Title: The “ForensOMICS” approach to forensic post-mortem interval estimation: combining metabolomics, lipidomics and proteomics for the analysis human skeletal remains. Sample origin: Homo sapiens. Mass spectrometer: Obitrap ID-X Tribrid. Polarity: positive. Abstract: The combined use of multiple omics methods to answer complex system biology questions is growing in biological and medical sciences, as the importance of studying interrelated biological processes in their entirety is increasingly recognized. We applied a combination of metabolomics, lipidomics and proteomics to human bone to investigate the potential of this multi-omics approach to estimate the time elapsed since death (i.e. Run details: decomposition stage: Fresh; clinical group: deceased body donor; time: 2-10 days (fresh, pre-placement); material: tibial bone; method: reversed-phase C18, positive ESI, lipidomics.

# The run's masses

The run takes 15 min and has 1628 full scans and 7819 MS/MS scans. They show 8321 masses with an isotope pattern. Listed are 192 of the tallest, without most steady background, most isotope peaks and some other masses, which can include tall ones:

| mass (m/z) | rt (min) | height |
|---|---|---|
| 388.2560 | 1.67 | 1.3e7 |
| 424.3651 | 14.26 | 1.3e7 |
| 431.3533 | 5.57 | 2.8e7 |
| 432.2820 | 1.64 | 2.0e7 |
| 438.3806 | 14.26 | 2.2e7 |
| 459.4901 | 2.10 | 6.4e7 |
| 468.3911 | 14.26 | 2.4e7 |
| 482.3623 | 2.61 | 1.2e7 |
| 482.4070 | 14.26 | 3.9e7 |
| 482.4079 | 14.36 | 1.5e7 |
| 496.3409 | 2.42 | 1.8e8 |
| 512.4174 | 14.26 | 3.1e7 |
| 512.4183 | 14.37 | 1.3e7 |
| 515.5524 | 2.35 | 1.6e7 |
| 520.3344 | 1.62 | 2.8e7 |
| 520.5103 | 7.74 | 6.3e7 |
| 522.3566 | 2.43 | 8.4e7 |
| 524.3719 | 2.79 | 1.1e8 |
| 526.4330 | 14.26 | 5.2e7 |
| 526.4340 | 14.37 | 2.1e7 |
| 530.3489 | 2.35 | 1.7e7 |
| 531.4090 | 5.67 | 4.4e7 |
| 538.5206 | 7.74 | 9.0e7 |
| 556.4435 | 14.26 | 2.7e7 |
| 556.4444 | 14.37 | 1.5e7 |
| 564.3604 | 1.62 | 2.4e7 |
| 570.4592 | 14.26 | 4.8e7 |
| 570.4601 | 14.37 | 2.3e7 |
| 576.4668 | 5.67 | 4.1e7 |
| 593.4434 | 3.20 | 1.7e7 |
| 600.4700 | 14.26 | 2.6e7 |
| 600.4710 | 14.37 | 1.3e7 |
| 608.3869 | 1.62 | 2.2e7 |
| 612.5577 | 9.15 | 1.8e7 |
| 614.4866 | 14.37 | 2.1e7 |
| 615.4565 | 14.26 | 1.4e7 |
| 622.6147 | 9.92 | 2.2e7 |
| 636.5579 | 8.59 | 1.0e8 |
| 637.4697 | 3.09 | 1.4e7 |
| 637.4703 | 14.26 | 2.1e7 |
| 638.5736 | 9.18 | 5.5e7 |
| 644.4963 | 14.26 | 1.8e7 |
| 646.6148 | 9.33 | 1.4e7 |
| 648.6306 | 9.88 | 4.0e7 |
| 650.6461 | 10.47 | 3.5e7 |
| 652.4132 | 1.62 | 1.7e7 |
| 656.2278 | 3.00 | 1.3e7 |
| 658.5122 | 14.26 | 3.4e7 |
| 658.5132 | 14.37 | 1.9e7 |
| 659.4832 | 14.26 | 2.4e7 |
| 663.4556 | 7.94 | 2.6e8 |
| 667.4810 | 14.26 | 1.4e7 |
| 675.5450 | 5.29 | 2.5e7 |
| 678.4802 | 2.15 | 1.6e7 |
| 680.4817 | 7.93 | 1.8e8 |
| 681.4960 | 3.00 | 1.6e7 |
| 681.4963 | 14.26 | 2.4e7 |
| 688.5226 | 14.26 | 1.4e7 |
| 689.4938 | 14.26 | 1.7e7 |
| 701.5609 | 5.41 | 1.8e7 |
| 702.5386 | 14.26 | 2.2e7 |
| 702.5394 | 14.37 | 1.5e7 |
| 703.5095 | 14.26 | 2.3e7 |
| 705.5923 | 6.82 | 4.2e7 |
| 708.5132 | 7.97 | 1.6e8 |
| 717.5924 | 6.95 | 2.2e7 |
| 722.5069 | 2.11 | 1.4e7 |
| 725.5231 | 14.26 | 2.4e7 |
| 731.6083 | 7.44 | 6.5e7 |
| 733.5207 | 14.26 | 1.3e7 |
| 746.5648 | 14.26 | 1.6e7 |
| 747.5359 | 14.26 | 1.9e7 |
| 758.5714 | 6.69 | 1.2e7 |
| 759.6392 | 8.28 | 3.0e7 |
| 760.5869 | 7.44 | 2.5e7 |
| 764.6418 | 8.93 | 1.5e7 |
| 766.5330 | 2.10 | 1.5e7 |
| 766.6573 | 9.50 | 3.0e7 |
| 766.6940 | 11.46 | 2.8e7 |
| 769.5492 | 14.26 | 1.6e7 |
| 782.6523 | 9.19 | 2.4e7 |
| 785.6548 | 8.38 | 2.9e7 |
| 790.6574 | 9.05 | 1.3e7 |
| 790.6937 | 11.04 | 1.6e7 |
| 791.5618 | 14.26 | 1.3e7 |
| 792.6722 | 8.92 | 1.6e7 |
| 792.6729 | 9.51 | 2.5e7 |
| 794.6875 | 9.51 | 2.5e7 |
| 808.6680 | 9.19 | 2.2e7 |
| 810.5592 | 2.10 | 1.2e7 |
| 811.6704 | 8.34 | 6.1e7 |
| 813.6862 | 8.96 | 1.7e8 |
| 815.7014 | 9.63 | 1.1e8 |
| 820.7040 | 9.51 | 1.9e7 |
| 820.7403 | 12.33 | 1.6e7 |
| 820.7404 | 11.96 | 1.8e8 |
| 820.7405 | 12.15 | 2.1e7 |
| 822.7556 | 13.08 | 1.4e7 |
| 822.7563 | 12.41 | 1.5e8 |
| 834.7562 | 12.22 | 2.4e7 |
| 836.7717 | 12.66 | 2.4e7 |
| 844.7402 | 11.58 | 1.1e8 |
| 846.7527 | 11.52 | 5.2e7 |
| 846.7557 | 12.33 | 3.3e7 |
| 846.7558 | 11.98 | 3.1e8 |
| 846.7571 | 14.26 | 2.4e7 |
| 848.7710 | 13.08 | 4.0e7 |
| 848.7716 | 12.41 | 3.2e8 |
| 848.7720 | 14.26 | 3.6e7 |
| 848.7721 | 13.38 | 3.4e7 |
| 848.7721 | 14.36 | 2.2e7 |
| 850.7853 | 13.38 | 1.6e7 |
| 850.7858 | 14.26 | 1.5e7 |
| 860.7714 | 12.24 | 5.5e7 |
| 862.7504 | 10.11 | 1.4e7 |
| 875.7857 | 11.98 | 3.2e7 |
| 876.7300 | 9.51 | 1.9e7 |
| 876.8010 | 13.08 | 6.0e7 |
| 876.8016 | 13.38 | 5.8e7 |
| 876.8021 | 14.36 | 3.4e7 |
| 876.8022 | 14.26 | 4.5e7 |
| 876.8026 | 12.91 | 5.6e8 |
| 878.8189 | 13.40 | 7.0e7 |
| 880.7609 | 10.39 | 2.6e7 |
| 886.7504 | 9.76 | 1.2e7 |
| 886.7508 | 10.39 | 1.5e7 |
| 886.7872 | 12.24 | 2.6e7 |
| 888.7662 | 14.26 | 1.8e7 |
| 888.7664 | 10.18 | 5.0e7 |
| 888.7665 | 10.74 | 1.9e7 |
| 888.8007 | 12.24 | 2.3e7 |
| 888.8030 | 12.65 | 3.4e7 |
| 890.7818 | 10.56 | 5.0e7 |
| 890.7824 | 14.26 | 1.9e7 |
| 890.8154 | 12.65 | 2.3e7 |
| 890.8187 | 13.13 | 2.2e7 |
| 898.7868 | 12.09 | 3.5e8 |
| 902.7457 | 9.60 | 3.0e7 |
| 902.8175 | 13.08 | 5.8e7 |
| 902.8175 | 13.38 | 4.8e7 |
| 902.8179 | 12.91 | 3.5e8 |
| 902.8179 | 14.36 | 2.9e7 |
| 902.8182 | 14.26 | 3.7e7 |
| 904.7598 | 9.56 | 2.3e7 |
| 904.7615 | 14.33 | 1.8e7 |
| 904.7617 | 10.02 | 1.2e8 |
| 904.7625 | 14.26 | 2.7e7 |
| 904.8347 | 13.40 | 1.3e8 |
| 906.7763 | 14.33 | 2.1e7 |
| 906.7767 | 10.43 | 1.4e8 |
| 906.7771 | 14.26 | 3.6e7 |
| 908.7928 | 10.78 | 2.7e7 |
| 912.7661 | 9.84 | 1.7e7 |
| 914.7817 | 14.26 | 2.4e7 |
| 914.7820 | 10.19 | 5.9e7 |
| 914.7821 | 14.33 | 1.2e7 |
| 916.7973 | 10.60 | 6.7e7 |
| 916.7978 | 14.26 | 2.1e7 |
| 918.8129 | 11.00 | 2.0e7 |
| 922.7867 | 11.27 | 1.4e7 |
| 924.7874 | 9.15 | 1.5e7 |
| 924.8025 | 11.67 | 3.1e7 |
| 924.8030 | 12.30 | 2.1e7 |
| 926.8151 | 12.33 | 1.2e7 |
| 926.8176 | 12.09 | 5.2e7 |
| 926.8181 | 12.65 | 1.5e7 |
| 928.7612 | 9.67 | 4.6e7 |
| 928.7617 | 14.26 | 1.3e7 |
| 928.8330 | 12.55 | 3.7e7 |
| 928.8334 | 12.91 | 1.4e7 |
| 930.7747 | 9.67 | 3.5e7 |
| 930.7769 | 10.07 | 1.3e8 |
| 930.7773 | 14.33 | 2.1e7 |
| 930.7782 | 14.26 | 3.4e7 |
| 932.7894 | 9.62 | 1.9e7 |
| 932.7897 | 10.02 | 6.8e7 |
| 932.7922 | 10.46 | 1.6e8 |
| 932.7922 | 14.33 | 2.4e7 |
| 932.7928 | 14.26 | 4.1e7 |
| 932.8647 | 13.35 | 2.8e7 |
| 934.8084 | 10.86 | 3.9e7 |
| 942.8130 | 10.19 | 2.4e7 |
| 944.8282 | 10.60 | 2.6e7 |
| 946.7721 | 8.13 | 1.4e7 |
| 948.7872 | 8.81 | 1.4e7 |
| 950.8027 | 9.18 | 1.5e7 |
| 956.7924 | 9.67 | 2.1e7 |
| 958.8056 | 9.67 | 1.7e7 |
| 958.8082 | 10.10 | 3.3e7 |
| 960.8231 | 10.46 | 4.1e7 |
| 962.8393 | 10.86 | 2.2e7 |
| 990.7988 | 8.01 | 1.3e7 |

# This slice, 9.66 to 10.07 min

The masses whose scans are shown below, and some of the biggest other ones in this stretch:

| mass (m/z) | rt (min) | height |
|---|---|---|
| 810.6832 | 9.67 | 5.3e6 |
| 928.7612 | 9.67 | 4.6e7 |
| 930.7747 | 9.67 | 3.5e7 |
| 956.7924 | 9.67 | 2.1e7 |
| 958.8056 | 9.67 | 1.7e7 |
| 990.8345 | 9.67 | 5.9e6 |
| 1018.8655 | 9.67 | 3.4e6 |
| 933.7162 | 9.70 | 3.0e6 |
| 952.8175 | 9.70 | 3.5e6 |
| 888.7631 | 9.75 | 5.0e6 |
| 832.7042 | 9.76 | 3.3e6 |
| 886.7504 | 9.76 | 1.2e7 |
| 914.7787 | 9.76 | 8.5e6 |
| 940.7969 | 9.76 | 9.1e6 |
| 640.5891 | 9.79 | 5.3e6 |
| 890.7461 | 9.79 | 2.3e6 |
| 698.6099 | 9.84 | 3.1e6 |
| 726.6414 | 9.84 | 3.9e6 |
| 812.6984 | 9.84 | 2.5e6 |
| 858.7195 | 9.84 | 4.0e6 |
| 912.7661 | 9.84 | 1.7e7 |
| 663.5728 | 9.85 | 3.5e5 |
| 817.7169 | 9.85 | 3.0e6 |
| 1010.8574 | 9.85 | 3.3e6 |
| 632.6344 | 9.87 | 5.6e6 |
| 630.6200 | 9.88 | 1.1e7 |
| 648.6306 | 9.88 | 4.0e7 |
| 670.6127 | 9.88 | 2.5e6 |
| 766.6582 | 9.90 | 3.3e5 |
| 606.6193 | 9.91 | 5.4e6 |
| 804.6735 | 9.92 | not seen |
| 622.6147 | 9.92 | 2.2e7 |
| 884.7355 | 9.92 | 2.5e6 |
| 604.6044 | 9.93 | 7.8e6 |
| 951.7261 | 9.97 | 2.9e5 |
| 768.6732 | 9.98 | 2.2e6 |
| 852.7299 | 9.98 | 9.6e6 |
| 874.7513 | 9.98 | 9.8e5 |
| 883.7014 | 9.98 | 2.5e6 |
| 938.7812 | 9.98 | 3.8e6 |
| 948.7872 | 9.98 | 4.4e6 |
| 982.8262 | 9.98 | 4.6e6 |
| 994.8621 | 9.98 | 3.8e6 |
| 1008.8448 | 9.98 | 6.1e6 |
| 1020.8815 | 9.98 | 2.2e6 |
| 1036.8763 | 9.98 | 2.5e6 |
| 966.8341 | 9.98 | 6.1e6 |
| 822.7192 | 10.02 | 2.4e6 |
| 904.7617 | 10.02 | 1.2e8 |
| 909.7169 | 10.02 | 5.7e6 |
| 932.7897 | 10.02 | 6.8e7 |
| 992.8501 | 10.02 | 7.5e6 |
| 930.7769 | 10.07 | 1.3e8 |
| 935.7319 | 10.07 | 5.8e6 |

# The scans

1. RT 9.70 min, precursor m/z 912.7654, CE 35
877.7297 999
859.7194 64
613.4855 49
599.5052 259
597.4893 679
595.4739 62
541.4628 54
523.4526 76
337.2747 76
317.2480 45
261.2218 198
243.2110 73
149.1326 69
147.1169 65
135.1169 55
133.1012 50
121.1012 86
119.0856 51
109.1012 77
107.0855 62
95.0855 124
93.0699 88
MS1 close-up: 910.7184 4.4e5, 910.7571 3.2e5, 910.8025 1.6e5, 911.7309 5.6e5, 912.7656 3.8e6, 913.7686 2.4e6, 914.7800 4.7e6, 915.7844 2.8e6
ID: Best ion formula, uncertain: C57H102NO7+.
Peak formulas, by exact mass: 93.0699: C7H9+; 95.0855: C7H11+; 107.0855: C8H11+; 109.1012: C8H13+; 119.0856: C9H11+; 121.1012: C9H13+; 135.1169: C10H15+; 147.1169: C11H15+; 149.1326: C11H17+; 243.2110: C18H27+; 261.2218: C18H29O+; 317.2480: C21H33O2+; 337.2747: C21H37O3+; 523.4526: C36H59O2+; 541.4628: C36H61O3+; 595.4739: C39H63O4+; 597.4893: C39H65O4+; 599.5052: C39H67O4+; 613.4855: C39H65O5+; 859.7194: C57H95O5+ loss of 2 H2O + NH3; 877.7297: C57H97O6+ loss of H2O + NH3

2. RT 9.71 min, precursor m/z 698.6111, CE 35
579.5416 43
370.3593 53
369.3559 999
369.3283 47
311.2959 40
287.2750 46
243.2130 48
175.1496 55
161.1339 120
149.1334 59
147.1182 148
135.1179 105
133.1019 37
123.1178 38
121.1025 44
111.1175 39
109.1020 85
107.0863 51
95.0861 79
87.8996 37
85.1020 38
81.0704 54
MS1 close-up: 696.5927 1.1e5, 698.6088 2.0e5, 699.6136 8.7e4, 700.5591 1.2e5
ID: Best ion formula, uncertain: C45H80NO4+. This scan alone may not settle the call. Some main peaks are unassigned, so the spectrum may be mixed.

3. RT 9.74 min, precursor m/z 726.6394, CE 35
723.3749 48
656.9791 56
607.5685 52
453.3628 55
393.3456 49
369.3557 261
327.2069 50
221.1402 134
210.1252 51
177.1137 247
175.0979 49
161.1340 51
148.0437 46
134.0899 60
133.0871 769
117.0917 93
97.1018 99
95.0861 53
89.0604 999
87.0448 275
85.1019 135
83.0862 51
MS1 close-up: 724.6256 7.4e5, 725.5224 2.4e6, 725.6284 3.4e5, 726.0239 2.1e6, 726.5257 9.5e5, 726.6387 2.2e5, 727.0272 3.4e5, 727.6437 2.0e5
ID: Low-mass fragments fit 97.1018 C7H13+, 95.0861 C7H11+, 89.0604 C4H9O2+, 87.0448 C4H7O2+, 85.1019 C6H13+, 83.0862 C6H11+. Commonly read as 89.0604 (polyethylene glycol unit), though other structures fit. The spectrum may be mixed.

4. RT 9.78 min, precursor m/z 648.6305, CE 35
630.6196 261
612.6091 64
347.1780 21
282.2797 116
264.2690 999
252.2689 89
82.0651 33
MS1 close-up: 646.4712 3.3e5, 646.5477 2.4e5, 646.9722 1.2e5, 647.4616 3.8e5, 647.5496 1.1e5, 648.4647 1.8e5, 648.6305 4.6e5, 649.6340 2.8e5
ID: [M+H]+ of Cer 18:1;O2/24:1, C42H81NO3 (rule-based lipid annotation).
Peak formulas, by exact mass: 252.2689: C17H34N+; 264.2690: C18H34N+; 282.2797: C18H36NO+; 612.6091: C42H78NO+ loss of 2 H2O; 630.6196: C42H80NO2+ loss of H2O

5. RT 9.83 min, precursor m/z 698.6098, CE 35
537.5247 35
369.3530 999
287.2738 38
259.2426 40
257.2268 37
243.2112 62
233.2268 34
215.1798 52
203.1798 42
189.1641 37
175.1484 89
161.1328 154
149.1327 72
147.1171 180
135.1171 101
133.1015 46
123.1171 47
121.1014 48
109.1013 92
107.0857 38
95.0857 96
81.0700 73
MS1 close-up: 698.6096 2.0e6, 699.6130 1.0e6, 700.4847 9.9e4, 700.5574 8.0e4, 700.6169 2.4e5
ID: Likely formula C45H76O4 ([M+NH4]+, ion C45H80NO4+). Estimated probability 0.81.
Peak formulas, by exact mass: 81.0700: C6H9+; 95.0857: C7H11+; 109.1013: C8H13+; 121.1014: C9H13+; 123.1171: C9H15+; 135.1171: C10H15+; 147.1171: C11H15+; 149.1327: C11H17+; 161.1328: C12H17+; 175.1484: C13H19+; 203.1798: C15H23+; 215.1798: C16H23+; 243.2112: C18H27+; 369.3530: C27H45+

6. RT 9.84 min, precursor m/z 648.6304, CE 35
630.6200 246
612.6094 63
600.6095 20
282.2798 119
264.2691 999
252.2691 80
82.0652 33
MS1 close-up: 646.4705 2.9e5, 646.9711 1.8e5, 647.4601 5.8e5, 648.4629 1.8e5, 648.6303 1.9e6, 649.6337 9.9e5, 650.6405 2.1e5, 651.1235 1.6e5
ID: Cer 18:1;O2/24:1, C42H81NO3, [M+H]+; ceramide by its class-specific fragments. Double-bond positions are not determined.
Peak formulas, by exact mass: 252.2691: C17H34N+; 264.2691: C18H34N+; 282.2798: C18H36NO+; 612.6094: C42H78NO+ loss of 2 H2O; 630.6200: C42H80NO2+ loss of H2O

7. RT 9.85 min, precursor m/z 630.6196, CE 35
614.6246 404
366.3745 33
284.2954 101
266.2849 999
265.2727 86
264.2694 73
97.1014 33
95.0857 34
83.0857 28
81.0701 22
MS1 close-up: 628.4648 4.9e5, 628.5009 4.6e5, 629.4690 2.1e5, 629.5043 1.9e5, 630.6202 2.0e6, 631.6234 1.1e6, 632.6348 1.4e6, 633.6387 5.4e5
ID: Comes out with scan 4, which has this ion among its fragments, so it may be a piece broken off in the ion source. From this scan alone: Ion formula C42H80NO2+; adduct and structure open. Estimated probability 0.94.
Peak formulas, by exact mass: 264.2694: C18H34N+; 266.2849: C18H36N+; 284.2954: C18H38NO+

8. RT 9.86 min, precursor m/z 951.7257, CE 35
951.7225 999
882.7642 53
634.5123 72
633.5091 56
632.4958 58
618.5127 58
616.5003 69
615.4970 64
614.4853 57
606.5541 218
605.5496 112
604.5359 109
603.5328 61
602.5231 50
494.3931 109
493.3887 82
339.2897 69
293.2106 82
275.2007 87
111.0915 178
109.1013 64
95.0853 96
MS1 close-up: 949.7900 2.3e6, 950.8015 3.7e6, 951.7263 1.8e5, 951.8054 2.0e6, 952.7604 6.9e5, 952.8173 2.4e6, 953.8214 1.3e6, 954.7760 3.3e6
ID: Low-mass fragments fit 111.0915 C6H11N2+, 109.1013 C8H13+, 95.0853 C7H11+. The spectrum may be mixed.

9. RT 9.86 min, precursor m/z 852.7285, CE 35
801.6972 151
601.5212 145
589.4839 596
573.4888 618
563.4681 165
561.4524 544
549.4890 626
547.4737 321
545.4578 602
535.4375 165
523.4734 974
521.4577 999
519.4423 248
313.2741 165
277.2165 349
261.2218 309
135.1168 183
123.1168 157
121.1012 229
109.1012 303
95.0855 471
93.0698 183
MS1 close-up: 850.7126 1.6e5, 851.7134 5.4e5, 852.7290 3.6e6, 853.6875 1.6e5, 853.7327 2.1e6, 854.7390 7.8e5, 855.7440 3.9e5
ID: Likely formula C51H94O8 ([M+NH4]+, ion C51H98NO8+). Estimated probability 0.71.
Peak formulas, by exact mass: 93.0698: C7H9+; 95.0855: C7H11+; 109.1012: C8H13+; 121.1012: C9H13+; 123.1168: C9H15+; 135.1168: C10H15+; 261.2218: C18H29O+; 277.2165: C18H29O2+; 313.2741: C19H37O3+; 519.4423: C33H59O4+; 521.4577: C33H61O4+; 523.4734: C33H63O4+; 535.4375: C33H59O5+; 547.4737: C35H63O4+; 549.4890: C35H65O4+; 563.4681: C35H63O5+

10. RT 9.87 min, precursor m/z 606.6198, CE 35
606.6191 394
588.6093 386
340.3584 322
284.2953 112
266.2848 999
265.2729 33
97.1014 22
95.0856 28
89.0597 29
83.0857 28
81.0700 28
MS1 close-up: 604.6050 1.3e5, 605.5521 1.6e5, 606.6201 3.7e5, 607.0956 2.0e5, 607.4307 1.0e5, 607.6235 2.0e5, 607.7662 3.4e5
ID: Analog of Cer 40:1;O2; mass difference -15.9949, -O. Ion C40H80NO2+, neutral C40H79NO2. Treat the relationship as a lead only.
Peak formulas, by exact mass: 95.0856: C7H11+; 97.1014: C7H13+; 266.2848: C18H36N+; 284.2953: C18H38NO+; 340.3584: C22H46NO+; 588.6093: C40H78NO+ loss of H2O; 606.6191: C40H80NO2+ (precursor)

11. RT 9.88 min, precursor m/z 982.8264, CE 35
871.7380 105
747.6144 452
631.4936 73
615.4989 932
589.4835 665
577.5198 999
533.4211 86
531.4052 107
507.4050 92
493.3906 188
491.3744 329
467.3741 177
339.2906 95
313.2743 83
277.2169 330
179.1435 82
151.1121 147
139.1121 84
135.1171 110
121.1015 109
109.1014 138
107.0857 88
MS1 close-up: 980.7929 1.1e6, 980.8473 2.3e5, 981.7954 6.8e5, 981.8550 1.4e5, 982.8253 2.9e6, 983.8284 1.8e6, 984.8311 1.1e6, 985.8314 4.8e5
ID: Low-mass fragments fit 151.1121 C10H15O+, 139.1121 C9H15O+, 135.1171 C10H15+, 121.1015 C9H13+, 109.1014 C8H13+, 107.0857 C8H11+.

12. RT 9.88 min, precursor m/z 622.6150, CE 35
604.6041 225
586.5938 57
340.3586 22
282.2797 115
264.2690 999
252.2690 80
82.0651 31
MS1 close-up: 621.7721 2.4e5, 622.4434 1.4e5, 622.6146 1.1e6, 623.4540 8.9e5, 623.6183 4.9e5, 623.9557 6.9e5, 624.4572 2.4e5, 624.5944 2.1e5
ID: Level 3: Cer 18:1;O2/22:0 | C40H79NO3 | [M+H]+.
Peak formulas, by exact mass: 252.2690: C17H34N+; 264.2690: C18H34N+; 282.2797: C18H36NO+; 586.5938: C40H76NO+ loss of 2 H2O; 604.6041: C40H78NO2+ loss of H2O

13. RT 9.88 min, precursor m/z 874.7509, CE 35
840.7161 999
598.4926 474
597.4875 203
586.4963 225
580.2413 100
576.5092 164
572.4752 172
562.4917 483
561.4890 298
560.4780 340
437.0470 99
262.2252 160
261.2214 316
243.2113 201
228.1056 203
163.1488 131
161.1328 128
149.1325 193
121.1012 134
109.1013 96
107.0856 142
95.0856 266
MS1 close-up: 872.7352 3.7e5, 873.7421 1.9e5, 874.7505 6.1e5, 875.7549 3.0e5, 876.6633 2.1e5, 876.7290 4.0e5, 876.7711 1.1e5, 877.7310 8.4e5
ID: Low-mass fragments fit 163.1488 C12H19+, 161.1328 C12H17+, 149.1325 C11H17+, 121.1012 C9H13+, 109.1013 C8H13+, 107.0856 C8H11+, 95.0856 C7H11+.

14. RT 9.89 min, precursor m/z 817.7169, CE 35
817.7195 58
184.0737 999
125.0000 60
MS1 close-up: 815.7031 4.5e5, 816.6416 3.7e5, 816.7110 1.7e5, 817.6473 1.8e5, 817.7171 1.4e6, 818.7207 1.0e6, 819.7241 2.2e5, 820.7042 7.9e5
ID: Likely formula C47H97N2O6P ([M+H]+, ion C47H98N2O6P+). Estimated probability 0.87. Class: Sphingolipids.
Peak formulas, by exact mass: 125.0000: C2H6O4P+; 184.0737: C5H15NO4P+; 817.7195: C47H98N2O6P+ (precursor)

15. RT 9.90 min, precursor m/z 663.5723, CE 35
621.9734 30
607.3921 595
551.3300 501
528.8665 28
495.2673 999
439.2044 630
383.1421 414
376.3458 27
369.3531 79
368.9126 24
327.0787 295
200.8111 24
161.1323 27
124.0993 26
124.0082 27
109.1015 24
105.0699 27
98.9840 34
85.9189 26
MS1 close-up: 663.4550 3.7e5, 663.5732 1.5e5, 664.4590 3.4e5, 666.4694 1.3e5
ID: Ion formula C45H75O3+; adduct and structure open. This scan alone may not settle the call. Some main peaks are unassigned, so the spectrum may be mixed. The spectrum may be mixed.

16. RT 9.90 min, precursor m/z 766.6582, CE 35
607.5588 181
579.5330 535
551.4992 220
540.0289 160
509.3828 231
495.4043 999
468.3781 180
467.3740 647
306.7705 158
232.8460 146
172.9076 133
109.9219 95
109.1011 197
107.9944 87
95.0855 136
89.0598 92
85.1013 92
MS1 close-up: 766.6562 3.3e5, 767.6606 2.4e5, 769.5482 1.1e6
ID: Best ion formula, uncertain: C46H88NO7+.
Peak formulas, by exact mass: 85.1013: C6H13+; 95.0855: C7H11+; 109.1011: C8H13+; 467.3740: C28H51O5+; 495.4043: C30H55O5+; 509.3828: C30H53O6+; 579.5330: C37H71O4+

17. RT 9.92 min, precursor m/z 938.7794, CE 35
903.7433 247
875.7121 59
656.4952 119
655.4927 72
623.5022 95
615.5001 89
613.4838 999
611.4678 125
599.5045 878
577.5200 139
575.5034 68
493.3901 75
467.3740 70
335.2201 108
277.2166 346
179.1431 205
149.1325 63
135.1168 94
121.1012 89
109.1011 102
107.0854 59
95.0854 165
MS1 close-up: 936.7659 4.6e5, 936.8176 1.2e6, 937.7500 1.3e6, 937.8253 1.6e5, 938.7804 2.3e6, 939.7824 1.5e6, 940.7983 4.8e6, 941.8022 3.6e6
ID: Precursor loses H2O + NH3 to 903.7433. Low-mass fragments fit 149.1325 C11H17+, 135.1168 C10H15+, 121.1012 C9H13+, 109.1011 C8H13+, 107.0854 C8H11+, 95.0854 C7H11+.

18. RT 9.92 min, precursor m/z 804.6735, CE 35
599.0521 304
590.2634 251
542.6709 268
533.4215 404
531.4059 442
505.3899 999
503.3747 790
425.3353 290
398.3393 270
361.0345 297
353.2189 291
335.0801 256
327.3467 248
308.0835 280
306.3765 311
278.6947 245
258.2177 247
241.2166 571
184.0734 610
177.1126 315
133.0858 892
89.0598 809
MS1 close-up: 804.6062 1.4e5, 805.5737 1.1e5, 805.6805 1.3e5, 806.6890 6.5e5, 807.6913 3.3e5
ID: Low-mass fragments fit 89.0598 C4H9O2+. Commonly read as 89.0598 (polyethylene glycol unit), though other structures fit.

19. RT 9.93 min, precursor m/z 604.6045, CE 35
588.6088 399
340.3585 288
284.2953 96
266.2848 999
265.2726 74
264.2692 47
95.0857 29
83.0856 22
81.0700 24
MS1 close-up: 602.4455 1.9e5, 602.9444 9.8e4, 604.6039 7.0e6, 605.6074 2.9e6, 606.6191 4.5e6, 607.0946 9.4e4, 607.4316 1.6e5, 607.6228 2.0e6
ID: Comes out with scan 12, which has this ion among its fragments, so it may be a piece formed before the scan. From this scan alone: Ion formula C40H78NO2+; adduct and structure open. Estimated probability 0.93.
Peak formulas, by exact mass: 264.2692: C18H34N+; 266.2848: C18H36N+; 284.2953: C18H38NO+; 340.3585: C22H46NO+

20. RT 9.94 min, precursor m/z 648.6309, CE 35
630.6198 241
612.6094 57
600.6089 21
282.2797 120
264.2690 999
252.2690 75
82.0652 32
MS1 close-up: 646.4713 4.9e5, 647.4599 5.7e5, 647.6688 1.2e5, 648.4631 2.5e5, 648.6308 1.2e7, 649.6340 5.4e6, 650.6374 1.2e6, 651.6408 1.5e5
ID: Lipid: Cer 18:1;O2/24:1 (C42H81NO3, [M+H]+).
Peak formulas, by exact mass: 252.2690: C17H34N+; 264.2690: C18H34N+; 282.2797: C18H36NO+; 612.6094: C42H78NO+ loss of 2 H2O; 630.6198: C42H80NO2+ loss of H2O

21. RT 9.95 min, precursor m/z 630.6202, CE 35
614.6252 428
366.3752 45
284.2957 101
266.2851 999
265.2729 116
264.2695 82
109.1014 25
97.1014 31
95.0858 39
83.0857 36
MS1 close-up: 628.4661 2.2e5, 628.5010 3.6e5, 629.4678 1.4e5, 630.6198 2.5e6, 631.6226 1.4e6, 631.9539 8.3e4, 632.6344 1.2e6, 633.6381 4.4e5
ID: Appears at about the same time as scan 4, which has this ion among its fragments, so it may be a piece formed before the scan. Without that clue: Ion formula C42H80NO2+; adduct and structure open. Estimated probability 0.94.
Peak formulas, by exact mass: 264.2695: C18H34N+; 266.2851: C18H36N+; 284.2957: C18H38NO+

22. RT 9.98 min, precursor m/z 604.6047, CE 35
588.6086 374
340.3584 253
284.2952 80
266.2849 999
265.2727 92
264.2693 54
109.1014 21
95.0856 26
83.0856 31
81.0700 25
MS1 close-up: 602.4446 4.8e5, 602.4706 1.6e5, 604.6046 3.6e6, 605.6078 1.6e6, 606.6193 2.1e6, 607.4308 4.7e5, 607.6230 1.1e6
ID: Elutes with scan 12, whose fragments include this mass, so it may be a piece formed before the scan. From this scan alone: Ion formula C40H78NO2+; adduct and structure open. Estimated probability 0.93.
Peak formulas, by exact mass: 264.2693: C18H34N+; 266.2849: C18H36N+; 284.2952: C18H38NO+; 340.3584: C22H46NO+

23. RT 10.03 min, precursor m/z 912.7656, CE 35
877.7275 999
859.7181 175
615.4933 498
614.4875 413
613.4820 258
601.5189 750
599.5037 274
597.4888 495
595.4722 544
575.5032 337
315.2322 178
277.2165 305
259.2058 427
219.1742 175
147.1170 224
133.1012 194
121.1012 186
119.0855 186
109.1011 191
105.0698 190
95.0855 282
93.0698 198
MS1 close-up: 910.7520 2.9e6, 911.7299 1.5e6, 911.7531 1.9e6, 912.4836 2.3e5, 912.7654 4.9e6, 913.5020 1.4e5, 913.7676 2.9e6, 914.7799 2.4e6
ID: Best ion formula, uncertain: C57H102NO7+.
Peak formulas, by exact mass: 93.0698: C7H9+; 95.0855: C7H11+; 105.0698: C8H9+; 109.1011: C8H13+; 119.0855: C9H11+; 121.1012: C9H13+; 147.1170: C11H15+; 219.1742: C15H23O+; 259.2058: C18H27O+; 277.2165: C18H29O2+; 315.2322: C21H31O2+; 575.5032: C37H67O4+; 595.4722: C39H63O4+; 597.4888: C39H65O4+; 599.5037: C39H67O4+; 601.5189: C39H69O4+; 613.4820: C39H65O5+; 859.7181: C57H95O5+ loss of 2 H2O + NH3; 877.7275: C57H97O6+ loss of H2O + NH3

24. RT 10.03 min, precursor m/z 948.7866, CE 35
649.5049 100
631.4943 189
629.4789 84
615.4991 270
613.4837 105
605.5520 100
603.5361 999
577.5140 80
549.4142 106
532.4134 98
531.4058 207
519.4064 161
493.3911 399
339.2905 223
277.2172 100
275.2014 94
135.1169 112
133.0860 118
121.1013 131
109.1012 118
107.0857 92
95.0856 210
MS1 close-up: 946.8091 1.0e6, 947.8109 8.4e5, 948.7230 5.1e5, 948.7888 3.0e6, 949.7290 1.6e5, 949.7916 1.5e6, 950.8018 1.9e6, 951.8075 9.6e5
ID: Best ion formula, uncertain: C57H106NO9+. Estimated probability 0.66.
Peak formulas, by exact mass: 95.0856: C7H11+; 107.0857: C8H11+; 109.1012: C8H13+; 121.1013: C9H13+; 135.1169: C10H15+; 275.2014: C18H27O2+; 277.2172: C18H29O2+; 339.2905: C21H39O3+; 493.3911: C33H51NO2+•; 519.4064: C32H55O5+; 531.4058: C33H55O5+; 549.4142: C33H57O6+; 603.5361: C39H71O4+; 605.5520: C39H73O4+; 615.4991: C39H67O5+; 631.4943: C39H67O6+; 649.5049: C39H69O7+

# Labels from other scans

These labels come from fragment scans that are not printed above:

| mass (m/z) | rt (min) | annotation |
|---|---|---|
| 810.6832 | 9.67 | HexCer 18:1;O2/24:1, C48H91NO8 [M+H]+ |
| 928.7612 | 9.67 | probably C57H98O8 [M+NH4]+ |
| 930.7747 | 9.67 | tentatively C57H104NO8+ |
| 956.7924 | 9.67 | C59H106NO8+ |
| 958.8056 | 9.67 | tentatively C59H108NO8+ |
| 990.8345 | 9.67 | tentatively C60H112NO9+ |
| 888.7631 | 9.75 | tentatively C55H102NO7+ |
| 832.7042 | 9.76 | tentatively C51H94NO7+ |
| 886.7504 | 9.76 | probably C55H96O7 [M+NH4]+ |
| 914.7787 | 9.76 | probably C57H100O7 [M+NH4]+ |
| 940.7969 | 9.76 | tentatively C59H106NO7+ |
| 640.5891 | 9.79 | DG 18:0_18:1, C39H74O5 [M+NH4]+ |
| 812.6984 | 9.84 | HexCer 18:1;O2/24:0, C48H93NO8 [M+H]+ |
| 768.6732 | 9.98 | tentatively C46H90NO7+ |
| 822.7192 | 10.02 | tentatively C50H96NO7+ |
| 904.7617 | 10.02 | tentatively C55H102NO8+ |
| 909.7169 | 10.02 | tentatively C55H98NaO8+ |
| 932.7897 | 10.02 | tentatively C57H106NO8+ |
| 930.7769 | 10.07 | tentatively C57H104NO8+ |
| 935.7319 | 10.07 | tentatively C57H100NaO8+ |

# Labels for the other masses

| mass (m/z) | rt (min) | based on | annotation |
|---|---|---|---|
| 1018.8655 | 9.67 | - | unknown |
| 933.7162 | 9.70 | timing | probably [M+Na]+ of the molecule that gives 928.7612 (C57H98O8) |
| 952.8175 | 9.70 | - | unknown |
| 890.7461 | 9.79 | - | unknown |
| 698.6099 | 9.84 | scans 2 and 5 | probably C45H76O4 [M+NH4]+ |
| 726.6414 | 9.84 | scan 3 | unknown |
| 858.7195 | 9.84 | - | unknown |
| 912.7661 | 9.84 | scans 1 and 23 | tentatively C57H102NO7+ |
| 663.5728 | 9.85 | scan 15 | probably C45H75O3+ (the spectrum may be mixed) |
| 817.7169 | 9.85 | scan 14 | probably C47H97N2O6P [M+H]+ |
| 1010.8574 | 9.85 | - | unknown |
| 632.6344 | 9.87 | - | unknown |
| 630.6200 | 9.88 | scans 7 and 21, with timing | C42H80NO2+, probably an in-source fragment of the molecule that gives 648.6306 (Cer 18:1;O2/24:1) |
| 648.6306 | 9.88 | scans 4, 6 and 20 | Cer 18:1;O2/24:1, C42H81NO3 [M+H]+ |
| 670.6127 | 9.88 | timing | probably [M+Na]+ of the molecule that gives 648.6306 (Cer 18:1;O2/24:1) |
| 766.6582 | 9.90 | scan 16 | tentatively C46H88NO7+ |
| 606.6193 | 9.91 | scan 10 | C40H80NO2+ |
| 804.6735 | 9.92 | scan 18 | unknown |
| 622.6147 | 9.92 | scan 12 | Cer 18:1;O2/22:0, C40H79NO3 [M+H]+ |
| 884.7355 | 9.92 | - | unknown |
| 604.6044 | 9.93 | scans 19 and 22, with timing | C40H78NO2+, probably an in-source fragment of the molecule that gives 622.6147 (Cer 18:1;O2/22:0) |
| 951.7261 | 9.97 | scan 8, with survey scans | probably an isotope peak of 949.7271 |
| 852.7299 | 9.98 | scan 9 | probably C51H94O8 [M+NH4]+ |
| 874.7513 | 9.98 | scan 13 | unknown |
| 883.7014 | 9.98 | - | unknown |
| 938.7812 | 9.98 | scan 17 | unknown |
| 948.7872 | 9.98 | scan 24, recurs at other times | tentatively C57H106NO9+ (perhaps background, or a peak's tail) |
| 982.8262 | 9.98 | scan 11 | unknown |
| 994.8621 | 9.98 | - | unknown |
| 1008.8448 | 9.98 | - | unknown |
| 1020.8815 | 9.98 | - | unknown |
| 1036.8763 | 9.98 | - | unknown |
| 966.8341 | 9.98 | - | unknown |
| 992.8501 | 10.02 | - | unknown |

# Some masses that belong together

- At 9.67 min, 2 masses probably come from one molecule, C57H98O8: 928.7612 [M+NH4]+ and 933.7162 [M+Na]+.
- At 9.88 min, 3 masses probably come from one molecule, Cer 18:1;O2/24:1 (C42H81NO3): 648.6306 [M+H]+, 670.6127 [M+Na]+ and 630.6200 fragment.
- At 9.92 min, 2 masses probably come from one molecule, Cer 18:1;O2/22:0 (C40H79NO3): 622.6147 [M+H]+ and 604.6044 fragment.